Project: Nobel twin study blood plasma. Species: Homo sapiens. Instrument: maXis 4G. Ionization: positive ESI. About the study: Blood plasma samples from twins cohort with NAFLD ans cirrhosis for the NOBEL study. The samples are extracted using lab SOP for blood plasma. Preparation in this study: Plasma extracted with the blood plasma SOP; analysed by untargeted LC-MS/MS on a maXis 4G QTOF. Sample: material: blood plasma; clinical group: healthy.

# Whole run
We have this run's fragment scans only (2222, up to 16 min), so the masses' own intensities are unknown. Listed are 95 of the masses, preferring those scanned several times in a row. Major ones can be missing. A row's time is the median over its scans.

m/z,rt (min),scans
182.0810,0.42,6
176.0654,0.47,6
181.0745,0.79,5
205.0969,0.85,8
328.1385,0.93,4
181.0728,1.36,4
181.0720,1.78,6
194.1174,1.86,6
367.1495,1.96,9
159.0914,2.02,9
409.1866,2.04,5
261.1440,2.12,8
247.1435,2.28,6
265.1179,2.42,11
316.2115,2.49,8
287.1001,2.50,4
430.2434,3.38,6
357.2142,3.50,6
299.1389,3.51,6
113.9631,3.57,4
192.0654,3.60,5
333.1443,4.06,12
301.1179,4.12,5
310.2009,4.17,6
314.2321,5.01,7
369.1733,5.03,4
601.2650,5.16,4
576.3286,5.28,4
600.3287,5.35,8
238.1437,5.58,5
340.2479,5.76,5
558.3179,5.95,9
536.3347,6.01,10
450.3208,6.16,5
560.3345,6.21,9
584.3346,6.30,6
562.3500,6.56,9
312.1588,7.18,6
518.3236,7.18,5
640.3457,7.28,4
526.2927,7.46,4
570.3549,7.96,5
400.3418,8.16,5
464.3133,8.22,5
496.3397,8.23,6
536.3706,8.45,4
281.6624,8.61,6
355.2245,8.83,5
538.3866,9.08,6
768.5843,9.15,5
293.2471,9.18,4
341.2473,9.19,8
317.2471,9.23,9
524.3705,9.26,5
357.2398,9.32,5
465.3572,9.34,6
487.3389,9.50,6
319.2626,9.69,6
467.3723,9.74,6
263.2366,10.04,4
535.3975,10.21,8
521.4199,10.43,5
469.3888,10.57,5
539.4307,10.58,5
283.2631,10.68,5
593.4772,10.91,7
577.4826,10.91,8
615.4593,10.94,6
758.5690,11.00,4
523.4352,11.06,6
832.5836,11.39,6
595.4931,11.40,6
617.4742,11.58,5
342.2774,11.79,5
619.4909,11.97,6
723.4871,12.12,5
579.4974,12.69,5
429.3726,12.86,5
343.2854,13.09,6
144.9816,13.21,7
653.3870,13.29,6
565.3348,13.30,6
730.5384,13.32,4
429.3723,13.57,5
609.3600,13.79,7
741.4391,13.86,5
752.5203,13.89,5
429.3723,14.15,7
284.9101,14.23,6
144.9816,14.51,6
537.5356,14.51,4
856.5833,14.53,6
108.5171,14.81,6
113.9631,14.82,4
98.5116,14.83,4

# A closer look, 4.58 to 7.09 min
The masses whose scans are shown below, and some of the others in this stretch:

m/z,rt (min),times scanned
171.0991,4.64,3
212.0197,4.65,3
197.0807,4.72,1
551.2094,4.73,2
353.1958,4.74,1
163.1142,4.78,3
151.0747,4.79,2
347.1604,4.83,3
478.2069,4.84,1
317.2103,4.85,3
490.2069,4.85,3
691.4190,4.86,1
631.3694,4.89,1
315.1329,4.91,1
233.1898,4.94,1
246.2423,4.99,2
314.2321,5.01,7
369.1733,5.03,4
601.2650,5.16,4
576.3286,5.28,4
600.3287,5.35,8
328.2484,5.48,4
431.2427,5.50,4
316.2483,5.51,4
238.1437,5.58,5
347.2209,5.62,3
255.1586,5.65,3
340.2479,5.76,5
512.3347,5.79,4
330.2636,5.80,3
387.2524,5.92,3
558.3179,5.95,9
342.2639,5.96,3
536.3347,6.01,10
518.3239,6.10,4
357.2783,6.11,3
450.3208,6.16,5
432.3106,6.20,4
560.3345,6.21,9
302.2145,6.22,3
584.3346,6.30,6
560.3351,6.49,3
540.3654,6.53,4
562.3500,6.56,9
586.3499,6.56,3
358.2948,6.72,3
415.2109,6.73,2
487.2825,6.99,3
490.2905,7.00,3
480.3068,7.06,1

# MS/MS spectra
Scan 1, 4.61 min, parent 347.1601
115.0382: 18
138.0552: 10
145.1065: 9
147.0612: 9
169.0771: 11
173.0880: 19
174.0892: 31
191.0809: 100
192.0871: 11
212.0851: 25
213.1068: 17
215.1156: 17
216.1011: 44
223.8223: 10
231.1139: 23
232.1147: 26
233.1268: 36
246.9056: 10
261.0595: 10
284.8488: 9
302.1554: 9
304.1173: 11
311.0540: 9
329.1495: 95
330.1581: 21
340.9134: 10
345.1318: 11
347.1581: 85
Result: Tentative composition C18H23N2O5+. Estimated probability 0.57.
Assigned peaks:
  347.1581 C18H23N2O5+ precursor
  329.1495 C18H21N2O4+ loss of H2O
  304.1173 C16H18NO5+ loss of C2H5N
  216.1011 C13H14NO2+
  191.0809 C10H11N2O2+
  138.0552 C7H8NO2+
  115.0382 C5H7O3+

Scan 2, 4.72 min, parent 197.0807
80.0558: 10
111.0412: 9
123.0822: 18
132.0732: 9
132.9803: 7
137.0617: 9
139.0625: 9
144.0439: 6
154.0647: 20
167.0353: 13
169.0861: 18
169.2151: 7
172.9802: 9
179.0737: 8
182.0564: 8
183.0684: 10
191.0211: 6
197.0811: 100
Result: Tentative composition C10H13O4+.

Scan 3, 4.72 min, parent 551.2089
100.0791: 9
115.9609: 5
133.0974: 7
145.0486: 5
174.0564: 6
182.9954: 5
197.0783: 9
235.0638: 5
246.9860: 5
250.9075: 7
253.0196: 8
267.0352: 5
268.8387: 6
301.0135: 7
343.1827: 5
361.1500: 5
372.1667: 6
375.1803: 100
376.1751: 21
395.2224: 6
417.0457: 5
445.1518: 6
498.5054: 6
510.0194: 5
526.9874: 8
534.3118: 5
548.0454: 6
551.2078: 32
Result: Tentative composition C25H36NaO12+. A better scan would help confirm this. Estimated probability 0.73.
Assigned peaks:
  551.2078 C25H36NaO12+ precursor
  375.1803 C21H27O6+
  197.0783 C8H14NaO4+
  145.0486 C6H9O4+

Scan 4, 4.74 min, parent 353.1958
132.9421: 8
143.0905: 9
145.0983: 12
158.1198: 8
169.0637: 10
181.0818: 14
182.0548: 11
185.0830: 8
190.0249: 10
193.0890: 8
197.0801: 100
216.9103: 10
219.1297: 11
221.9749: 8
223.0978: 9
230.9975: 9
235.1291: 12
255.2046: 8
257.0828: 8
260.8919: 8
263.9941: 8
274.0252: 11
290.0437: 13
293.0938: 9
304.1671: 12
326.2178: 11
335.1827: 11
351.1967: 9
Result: Tentative composition C19H29O6+. Estimated probability 0.55.
Assigned peaks:
  304.1671 C18H24O4+•
  197.0801 C10H13O4+
  190.0249 C10H6O4+•
  169.0637 C12H9O+

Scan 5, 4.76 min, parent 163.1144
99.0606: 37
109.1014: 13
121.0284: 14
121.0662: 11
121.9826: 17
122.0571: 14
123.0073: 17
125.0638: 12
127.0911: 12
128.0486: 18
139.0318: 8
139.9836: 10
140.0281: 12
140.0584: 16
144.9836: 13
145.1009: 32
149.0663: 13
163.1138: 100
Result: Tentative composition C8H19OS+. A better scan would help confirm this. Much of the strong signal is not assigned to this ion.

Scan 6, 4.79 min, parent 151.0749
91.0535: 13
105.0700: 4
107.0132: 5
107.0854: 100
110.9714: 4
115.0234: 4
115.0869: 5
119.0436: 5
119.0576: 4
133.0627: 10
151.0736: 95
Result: Likely formula C9H10O2 ([M+H]+, ion C9H11O2+). Estimated probability 0.92. Class: Benzene and substituted derivatives. A better scan would help confirm this.
Assigned peaks:
  151.0736 C9H11O2+ precursor
  107.0854 C8H11+ loss of CO2
  105.0700 C8H9+ loss of CH2O2
  91.0535 C7H7+ loss of C2H4O2
Candidates for C9H10O2 [M+H]+, with the chance of each:
  0.21 3,4-Dimethylbenzoic acid, Cc1ccc(C(=O)O)cc1C
  0.08 Hydrocinnamic acid, O=C(O)CCc1ccccc1
  0.07 3,5-dimethylbenzoic acid, Cc1cc(C)cc(C(=O)O)c1
  0.06 2,3-dimethylbenzoic acid, Cc1cccc(C(=O)O)c1C
  0.05 2,4-dimethylbenzoic acid, Cc1ccc(C(=O)O)c(C)c1
  0.53 none of these

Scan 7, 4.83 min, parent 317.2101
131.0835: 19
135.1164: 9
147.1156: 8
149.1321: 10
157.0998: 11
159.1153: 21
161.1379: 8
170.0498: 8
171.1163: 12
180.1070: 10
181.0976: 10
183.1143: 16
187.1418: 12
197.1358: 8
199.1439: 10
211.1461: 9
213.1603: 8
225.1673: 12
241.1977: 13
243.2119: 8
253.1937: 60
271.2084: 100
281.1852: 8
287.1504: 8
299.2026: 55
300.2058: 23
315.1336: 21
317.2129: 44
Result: Tentative composition C20H29O3+.

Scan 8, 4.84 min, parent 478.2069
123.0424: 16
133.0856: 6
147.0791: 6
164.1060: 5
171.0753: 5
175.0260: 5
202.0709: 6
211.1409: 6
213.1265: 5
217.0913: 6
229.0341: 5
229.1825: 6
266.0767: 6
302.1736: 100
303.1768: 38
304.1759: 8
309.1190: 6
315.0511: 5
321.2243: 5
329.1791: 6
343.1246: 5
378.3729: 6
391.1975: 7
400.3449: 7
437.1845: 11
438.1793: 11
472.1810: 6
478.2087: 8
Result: Tentative composition C24H32NO9+. Estimated probability 0.57.
Assigned peaks:
  478.2087 C24H32NO9+ precursor
  302.1736 C18H24NO3+
  229.0341 C9H9O7+
  213.1265 C15H17O+
  202.0709 C8H12NO5+
  164.1060 C10H14NO+
  147.0791 C10H11O+
  133.0856 C6H13O3+

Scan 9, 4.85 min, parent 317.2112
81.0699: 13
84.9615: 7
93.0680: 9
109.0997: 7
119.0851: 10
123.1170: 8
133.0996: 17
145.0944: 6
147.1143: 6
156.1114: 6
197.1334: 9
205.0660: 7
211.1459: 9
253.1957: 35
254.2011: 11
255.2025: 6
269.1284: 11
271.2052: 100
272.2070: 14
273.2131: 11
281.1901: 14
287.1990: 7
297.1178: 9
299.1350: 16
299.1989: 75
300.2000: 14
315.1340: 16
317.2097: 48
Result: Ion formula C20H29O3+; adduct and structure open. Estimated probability 1.00.
Assigned peaks:
  317.2097 C20H29O3+ precursor
  299.1989 C20H27O2+ loss of H2O
  287.1990 C19H27O2+ loss of CH2O
  281.1901 C20H25O+ loss of 2 H2O
  271.2052 C19H27O+ loss of CH2O2
  123.1170 C9H15+
  119.0851 C9H11+
  81.0699 C6H9+

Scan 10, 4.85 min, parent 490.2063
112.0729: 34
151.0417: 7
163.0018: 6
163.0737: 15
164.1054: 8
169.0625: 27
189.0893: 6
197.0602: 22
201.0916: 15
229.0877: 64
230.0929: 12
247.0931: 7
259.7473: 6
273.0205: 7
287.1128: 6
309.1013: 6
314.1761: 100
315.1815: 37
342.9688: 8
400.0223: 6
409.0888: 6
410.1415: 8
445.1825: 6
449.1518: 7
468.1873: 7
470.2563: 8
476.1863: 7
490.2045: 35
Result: Tentative composition C25H32NO9+. A better scan would help confirm this.

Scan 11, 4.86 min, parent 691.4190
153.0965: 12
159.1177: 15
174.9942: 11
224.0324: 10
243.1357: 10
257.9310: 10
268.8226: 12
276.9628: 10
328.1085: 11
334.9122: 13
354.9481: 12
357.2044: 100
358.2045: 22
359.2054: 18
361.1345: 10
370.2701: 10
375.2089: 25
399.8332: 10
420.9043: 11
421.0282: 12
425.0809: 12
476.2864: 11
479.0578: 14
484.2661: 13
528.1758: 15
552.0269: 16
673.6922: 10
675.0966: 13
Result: Tentative composition C40H60NaO8+. A better scan would help confirm this. Much of the strong signal is not assigned to this ion.

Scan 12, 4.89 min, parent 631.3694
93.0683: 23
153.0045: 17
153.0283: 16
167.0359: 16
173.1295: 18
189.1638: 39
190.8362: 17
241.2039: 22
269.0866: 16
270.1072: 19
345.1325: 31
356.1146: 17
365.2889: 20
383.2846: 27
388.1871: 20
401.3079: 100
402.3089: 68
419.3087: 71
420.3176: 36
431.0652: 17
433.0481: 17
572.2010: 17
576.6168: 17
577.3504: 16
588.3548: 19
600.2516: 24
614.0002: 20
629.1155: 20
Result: Tentative composition C32H55O12+. A better scan would help confirm this.

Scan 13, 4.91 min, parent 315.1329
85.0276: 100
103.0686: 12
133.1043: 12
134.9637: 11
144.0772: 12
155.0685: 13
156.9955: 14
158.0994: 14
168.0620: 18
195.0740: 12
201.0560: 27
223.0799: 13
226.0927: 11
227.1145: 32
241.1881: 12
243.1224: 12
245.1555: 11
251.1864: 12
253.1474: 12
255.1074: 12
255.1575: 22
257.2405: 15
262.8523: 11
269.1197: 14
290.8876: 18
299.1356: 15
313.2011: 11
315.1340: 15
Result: Ion formula C17H19N2O4+; adduct and structure open. A better scan would help confirm this.

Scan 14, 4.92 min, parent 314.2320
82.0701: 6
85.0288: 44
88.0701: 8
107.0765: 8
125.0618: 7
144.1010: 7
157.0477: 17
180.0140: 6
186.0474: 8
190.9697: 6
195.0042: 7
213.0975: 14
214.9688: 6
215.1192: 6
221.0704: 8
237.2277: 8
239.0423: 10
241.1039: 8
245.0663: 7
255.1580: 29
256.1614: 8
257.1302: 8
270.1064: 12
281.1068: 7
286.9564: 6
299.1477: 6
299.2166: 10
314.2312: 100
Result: Level 3: CAR 10:1 | C17H31NO4 | [M+H]+.
Assigned peaks:
  314.2312 C17H32NO4+ precursor
  255.1580 C14H23O4+ loss of C3H9N
  144.1010 C7H14NO2+
  85.0288 C4H5O2+

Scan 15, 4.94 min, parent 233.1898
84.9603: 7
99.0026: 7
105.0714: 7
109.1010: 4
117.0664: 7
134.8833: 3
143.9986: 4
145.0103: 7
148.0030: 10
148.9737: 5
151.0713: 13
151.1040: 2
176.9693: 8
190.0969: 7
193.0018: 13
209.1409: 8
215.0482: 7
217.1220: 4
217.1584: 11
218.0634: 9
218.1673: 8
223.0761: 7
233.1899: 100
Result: Tentative composition C16H25O+. A better scan would help confirm this.

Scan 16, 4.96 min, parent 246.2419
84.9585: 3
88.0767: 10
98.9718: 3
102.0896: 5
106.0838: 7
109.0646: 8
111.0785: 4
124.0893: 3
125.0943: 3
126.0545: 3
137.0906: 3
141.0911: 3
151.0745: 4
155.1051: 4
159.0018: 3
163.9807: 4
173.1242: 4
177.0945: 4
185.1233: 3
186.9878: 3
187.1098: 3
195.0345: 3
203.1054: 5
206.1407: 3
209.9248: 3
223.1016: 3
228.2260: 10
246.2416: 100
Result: Tentative composition C14H32NO2+. A better scan would help confirm this.

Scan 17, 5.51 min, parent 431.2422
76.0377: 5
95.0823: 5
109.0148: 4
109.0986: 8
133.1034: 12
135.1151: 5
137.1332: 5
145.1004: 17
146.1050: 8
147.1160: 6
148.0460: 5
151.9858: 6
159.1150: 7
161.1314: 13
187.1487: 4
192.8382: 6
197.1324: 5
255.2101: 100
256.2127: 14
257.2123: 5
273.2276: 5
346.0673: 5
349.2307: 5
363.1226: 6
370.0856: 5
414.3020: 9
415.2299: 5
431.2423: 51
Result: Ion formula C25H35O6+; adduct and structure open. Estimated probability 0.96.
Assigned peaks:
  431.2423 C25H35O6+ precursor
  255.2101 C19H27+
  197.1324 C15H17+
  161.1314 C12H17+
  147.1160 C11H15+
  145.1004 C11H13+

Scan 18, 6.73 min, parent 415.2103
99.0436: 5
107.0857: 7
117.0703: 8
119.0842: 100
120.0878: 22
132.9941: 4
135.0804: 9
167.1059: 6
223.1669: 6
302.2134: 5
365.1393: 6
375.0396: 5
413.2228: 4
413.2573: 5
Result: Ion formula C24H31O6+; adduct and structure open. Estimated probability 0.92.
Assigned peaks:
  167.1059 C10H15O2+
  135.0804 C9H11O+
  119.0842 C9H11+
  117.0703 C9H9+
  107.0857 C8H11+
  99.0436 C5H7O2+

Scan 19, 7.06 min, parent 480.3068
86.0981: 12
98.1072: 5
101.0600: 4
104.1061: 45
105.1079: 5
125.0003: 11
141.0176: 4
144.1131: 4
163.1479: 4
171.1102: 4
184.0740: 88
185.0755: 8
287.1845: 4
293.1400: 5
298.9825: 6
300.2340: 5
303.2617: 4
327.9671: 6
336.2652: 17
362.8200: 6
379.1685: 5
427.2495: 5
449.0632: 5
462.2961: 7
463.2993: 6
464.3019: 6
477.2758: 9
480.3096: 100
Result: [M+H]+ of LPC 15:1, C23H46NO7P (rule-based lipid annotation).
Assigned peaks:
  480.3096 C23H47NO7P+ precursor
  462.2961 C23H45NO6P+ loss of H2O
  336.2652 C17H39NO3P+
  163.1479 C12H19+
  141.0176 C6H5O4+
  125.0003 C2H6O4P+
  104.1061 C5H14NO+
  101.0600 C5H9O2+

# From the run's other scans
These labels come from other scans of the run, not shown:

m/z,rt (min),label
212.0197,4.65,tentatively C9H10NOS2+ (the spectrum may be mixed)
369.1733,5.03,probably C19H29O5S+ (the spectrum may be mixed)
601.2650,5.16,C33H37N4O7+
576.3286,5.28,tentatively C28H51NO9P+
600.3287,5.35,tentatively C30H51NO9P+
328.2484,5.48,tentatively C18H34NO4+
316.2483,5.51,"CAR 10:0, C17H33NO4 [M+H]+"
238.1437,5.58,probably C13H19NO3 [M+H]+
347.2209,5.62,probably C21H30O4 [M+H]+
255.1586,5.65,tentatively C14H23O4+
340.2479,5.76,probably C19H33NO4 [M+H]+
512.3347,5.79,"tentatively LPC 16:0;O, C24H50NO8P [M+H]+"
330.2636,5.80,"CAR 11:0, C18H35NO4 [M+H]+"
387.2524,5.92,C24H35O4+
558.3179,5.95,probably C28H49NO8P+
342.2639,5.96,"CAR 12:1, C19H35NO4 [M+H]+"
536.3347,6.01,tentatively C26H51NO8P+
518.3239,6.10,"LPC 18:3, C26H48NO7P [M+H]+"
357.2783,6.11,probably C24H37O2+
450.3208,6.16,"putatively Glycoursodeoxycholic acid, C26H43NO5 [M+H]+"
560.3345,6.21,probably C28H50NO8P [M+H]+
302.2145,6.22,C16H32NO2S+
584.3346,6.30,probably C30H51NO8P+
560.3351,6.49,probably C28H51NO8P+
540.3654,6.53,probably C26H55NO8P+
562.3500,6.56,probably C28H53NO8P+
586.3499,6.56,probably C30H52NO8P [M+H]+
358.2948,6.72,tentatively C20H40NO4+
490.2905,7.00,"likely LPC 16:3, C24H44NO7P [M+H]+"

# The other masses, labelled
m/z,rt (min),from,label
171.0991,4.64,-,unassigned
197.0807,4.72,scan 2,tentatively C10H13O4+
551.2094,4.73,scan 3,tentatively C25H36NaO12+
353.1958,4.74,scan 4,tentatively C19H29O6+
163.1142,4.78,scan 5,tentatively C8H19OS+ (the spectrum may be mixed)
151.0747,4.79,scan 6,probably C9H10O2 [M+H]+
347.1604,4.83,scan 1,tentatively C18H23N2O5+
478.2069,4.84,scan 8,tentatively C24H32NO9+
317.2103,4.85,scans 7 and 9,tentatively C20H29O3+
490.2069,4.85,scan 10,tentatively C25H32NO9+
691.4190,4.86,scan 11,tentatively C40H60NaO8+ (the spectrum may be mixed)
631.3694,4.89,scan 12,tentatively C32H55O12+
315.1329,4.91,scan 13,probably C17H19N2O4+
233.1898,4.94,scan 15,tentatively C16H25O+
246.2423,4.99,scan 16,tentatively C14H32NO2+
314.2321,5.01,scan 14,"CAR 10:1, C17H31NO4 [M+H]+"
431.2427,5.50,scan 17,C25H35O6+
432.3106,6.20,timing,probably [M+H-H2O]+ of the molecule that gives 450.3208 (putatively Glycoursodeoxycholic acid)
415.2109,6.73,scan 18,C24H31O6+
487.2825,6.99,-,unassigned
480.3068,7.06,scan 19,"LPC 15:1, C23H46NO7P [M+H]+"

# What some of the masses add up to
- At 6.16 min, 2 masses probably come from one molecule, putatively Glycoursodeoxycholic acid (C26H43NO5): 450.3208 [M+H]+ and 432.3106 [M+H-H2O]+.